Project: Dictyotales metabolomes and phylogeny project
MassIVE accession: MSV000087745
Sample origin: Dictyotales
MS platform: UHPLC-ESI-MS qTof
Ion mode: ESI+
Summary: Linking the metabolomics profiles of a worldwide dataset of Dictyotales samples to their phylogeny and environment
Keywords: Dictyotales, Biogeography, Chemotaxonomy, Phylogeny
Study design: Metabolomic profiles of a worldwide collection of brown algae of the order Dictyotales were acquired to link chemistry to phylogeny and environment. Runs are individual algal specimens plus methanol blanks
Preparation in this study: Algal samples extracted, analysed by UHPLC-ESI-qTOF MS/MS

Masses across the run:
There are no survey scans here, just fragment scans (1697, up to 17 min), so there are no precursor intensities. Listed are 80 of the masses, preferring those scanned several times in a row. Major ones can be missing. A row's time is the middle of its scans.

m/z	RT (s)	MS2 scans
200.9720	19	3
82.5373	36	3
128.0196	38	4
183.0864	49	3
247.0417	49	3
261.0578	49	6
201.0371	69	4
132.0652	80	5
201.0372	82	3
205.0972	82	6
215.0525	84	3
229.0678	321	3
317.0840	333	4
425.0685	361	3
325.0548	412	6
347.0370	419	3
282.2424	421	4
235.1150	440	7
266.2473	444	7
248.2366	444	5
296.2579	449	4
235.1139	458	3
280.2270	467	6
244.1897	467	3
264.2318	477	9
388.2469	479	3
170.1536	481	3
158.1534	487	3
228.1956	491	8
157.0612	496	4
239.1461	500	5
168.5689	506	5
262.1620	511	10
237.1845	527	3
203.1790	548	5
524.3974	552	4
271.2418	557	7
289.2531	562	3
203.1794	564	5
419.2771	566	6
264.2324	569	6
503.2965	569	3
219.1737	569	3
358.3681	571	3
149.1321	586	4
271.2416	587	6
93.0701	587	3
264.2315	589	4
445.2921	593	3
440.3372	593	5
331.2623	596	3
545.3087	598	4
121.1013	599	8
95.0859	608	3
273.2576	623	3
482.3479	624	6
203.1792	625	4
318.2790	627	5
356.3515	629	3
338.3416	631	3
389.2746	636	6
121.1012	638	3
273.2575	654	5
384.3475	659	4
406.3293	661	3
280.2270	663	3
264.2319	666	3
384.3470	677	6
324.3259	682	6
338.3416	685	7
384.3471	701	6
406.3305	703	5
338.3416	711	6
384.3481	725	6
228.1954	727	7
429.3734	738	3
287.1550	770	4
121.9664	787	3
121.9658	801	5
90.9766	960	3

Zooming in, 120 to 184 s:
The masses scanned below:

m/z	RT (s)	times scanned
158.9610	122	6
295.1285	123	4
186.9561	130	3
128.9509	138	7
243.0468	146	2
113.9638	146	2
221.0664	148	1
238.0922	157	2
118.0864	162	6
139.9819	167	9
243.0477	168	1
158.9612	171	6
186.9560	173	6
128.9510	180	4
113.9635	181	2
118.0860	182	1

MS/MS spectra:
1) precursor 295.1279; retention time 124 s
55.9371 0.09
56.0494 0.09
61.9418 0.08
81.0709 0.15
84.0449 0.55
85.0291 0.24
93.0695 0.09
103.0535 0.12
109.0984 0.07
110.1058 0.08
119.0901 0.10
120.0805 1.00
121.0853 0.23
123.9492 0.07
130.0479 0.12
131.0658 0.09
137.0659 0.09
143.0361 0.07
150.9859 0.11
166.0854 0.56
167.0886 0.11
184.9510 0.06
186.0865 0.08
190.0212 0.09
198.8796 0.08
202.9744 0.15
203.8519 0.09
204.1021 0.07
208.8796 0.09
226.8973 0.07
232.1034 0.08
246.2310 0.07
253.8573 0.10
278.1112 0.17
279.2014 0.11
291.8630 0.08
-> Tentatively Glutamylphenylalanine, NC(CCC(=O)NC(Cc1ccccc1)C(=O)O)C(=O)O (C14H18N2O5, [M+H]+). Likely class: Carboxylic acids and derivatives.
Possible structures for C14H18N2O5 [M+H]+ (probability):
- 59% Glutamylphenylalanine, NC(CCC(=O)NC(Cc1ccccc1)C(=O)O)C(=O)O
- 6% 4-amino-4-[(1-carboxy-2-phenylethyl)carbamoyl]butanoic acid, NC(CCC(=O)O)C(=O)NC(Cc1ccccc1)C(=O)O
- 35% something else
Assigned peaks:
- 204.1021 = C12H14NO2+
- 166.0854 = C9H12NO2+
- 120.0805 = C8H10N+
- 103.0535 = C8H7+
- 93.0695 = C7H9+
- 85.0291 = C4H5O2+
- 84.0449 = C4H6NO+
- 56.0494 = C3H6N+

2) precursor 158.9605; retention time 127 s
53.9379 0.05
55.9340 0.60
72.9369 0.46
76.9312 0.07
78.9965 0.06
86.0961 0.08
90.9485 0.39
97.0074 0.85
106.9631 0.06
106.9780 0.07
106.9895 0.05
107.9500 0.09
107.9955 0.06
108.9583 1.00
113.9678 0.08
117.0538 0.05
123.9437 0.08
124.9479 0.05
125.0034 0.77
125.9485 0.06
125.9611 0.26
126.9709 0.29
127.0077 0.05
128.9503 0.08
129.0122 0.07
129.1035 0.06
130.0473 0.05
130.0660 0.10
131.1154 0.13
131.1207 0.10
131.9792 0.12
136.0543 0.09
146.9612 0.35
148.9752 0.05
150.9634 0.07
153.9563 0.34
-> Likely inorganic or metal-containing ion.

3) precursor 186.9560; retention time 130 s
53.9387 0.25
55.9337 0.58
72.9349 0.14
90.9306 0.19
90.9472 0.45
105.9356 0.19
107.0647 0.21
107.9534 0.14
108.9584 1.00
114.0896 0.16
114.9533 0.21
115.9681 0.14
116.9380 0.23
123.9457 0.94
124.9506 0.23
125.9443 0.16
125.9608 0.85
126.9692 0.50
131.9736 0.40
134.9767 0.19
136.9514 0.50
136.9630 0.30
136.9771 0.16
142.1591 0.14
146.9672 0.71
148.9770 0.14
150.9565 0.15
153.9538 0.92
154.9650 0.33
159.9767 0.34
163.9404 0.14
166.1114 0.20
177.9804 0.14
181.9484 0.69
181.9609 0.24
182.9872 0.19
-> Likely inorganic or metal-containing ion.

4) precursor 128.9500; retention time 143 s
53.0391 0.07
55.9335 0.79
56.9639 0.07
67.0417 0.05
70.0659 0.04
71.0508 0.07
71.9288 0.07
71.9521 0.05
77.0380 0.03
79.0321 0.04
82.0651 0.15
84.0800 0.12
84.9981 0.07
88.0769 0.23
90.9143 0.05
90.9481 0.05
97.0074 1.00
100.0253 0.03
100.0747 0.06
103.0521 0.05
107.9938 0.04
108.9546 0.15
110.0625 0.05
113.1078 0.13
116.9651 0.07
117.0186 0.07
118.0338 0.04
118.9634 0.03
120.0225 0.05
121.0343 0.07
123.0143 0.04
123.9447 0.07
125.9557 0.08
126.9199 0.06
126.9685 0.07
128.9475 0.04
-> No confident match or formula.

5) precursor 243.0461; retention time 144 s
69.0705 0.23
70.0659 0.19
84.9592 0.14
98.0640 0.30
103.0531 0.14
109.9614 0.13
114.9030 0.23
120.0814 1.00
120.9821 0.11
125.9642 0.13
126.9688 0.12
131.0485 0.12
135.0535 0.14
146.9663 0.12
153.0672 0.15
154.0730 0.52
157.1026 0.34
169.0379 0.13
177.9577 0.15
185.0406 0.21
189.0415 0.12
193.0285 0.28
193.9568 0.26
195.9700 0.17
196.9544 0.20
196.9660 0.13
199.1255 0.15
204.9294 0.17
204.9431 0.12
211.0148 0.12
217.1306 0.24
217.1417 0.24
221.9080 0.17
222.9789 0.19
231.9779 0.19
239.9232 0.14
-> Fragments with one fitting formula: 70.0659 C4H8N+.

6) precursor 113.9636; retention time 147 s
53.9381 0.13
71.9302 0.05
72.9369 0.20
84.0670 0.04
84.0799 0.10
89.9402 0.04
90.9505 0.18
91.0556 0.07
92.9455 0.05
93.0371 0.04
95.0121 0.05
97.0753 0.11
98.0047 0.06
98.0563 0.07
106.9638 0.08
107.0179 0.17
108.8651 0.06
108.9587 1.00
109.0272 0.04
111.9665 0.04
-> Likely inorganic or metal-containing ion.

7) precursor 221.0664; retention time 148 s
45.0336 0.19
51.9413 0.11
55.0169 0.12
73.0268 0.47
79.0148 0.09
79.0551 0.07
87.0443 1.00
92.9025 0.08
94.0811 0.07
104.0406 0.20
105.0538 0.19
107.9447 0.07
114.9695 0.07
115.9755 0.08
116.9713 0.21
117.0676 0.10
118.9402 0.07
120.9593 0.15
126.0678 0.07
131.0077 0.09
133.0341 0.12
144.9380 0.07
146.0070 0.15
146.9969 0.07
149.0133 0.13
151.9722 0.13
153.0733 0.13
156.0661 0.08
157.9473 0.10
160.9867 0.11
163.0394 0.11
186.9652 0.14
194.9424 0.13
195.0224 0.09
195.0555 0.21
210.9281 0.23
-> Tentative composition C8H13O7+. This spectrum alone may not be enough to confirm it. Some main peaks are unassigned, so the spectrum may be mixed.

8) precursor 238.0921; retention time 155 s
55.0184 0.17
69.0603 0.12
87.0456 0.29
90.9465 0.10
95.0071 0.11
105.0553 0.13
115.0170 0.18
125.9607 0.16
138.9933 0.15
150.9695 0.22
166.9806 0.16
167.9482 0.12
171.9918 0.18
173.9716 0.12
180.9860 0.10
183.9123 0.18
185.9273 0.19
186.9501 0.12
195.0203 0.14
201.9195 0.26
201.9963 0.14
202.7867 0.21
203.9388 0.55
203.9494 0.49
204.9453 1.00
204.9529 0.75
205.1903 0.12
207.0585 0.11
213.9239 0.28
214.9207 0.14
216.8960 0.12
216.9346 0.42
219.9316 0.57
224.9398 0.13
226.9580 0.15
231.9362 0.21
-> Fragments with one fitting formula: 105.0553 C4H9O3+, 55.0184 C3H3O+.

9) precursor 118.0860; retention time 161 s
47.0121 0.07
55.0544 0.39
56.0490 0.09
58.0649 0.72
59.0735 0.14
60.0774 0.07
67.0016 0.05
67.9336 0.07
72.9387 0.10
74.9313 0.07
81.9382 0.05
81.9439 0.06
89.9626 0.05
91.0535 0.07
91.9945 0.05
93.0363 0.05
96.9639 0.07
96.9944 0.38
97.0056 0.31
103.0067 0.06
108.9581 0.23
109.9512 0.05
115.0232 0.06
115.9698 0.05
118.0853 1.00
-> Composition C5H12NO2+; not identified further.
Assigned peaks:
- 118.0853 = precursor
- 58.0649 = C3H8N+
- 56.0490 = C3H6N+
- 55.0544 = C4H7+
- 47.0121 = CH3O2+

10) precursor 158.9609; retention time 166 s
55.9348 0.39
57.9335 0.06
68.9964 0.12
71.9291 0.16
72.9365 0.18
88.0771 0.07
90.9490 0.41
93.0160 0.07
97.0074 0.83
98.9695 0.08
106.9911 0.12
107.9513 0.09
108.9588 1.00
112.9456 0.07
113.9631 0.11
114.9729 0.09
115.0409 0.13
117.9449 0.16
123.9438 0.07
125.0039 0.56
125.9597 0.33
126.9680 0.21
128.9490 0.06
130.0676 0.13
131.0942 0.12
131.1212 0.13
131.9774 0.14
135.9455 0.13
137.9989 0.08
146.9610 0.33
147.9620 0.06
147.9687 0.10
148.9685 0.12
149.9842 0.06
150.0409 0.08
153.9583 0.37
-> Likely inorganic or metal-containing ion.

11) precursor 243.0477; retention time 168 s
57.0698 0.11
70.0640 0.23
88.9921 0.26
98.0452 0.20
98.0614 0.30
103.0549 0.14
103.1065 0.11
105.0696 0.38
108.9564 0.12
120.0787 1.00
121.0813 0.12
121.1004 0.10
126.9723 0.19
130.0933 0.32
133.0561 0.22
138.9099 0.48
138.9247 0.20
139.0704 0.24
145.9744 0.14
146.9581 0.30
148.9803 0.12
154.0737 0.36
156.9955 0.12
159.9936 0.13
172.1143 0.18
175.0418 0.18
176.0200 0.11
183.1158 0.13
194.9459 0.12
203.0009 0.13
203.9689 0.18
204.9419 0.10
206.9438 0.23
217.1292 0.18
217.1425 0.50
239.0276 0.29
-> Fragments with one fitting formula: 105.0696 C8H9+, 103.0549 C8H7+, 57.0698 C4H9+.

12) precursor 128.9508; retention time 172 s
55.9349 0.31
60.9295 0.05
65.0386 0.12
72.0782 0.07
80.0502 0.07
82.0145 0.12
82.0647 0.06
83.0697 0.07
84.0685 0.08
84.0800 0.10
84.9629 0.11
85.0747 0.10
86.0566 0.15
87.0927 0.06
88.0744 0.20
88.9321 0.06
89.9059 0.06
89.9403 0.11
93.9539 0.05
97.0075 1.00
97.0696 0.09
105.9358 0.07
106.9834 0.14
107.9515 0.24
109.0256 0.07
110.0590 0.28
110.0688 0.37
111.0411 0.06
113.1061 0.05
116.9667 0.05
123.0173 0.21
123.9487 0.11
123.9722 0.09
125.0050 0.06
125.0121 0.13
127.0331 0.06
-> Tentative composition C2H3Cl2O2+. This scan alone may not settle the call. Some main peaks are unassigned, so the spectrum may be mixed.

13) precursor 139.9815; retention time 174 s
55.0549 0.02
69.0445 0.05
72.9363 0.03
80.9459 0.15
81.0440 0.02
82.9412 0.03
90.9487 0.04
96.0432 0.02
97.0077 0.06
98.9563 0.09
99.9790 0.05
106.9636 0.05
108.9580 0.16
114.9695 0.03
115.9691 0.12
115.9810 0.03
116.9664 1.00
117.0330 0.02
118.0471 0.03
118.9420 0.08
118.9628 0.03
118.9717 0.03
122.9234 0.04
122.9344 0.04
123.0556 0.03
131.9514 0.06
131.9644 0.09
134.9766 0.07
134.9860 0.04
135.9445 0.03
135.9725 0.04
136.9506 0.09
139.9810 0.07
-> Likely inorganic or metal-containing ion.

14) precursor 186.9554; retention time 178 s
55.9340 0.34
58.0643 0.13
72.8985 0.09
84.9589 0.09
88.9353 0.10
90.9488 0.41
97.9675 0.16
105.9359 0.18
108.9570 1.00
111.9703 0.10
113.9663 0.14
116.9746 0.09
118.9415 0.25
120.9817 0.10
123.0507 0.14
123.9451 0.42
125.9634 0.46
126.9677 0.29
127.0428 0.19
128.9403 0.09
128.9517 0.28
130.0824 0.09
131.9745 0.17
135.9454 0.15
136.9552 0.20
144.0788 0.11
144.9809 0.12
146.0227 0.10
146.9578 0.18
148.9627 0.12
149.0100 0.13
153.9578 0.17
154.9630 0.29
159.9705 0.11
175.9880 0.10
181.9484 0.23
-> Likely inorganic or metal-containing ion.

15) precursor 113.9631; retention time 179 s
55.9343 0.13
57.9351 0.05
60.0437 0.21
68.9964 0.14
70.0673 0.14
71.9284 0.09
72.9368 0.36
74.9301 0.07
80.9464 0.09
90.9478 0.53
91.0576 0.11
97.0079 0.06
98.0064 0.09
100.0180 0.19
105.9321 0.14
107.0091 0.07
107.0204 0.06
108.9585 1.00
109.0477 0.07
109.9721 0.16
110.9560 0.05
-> Likely inorganic or metal-containing ion. This scan alone may not settle the call.

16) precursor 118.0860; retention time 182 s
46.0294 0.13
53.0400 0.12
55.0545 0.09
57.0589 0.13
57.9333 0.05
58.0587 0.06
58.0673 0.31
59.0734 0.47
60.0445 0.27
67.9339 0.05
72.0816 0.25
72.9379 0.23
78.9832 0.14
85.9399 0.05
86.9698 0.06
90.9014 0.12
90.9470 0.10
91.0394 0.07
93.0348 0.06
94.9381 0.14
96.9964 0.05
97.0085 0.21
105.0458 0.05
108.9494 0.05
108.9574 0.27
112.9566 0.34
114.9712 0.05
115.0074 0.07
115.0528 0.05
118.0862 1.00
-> Composition C5H12NO2+; not identified further.

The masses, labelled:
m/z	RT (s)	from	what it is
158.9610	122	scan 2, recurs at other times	probably an inorganic or metal-containing ion (perhaps background, or a peak's tail)
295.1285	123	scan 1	tentatively Glutamylphenylalanine, C14H18N2O5 [M+H]+
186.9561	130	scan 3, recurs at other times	probably an inorganic or metal-containing ion (perhaps background, or a peak's tail)
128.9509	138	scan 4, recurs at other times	unlabelled (perhaps background, or a peak's tail)
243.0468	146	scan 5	unlabelled
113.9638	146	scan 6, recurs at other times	probably an inorganic or metal-containing ion (perhaps background, or a peak's tail)
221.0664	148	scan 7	tentatively C8H13O7+ (the spectrum may be mixed)
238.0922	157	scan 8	unlabelled
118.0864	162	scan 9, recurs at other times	C5H12NO2+ (perhaps background, or a peak's tail)
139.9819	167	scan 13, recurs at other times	probably an inorganic or metal-containing ion (perhaps background, or a peak's tail)
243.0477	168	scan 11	unlabelled
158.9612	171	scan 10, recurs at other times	probably an inorganic or metal-containing ion (perhaps background, or a peak's tail)
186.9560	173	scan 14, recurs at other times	probably an inorganic or metal-containing ion (perhaps background, or a peak's tail)
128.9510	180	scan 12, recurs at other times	tentatively C2H3Cl2O2+ (the spectrum may be mixed) (perhaps background, or a peak's tail)
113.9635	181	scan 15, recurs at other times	probably an inorganic or metal-containing ion (perhaps background, or a peak's tail)
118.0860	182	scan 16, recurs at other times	probably C5H12NO2+ (perhaps background, or a peak's tail)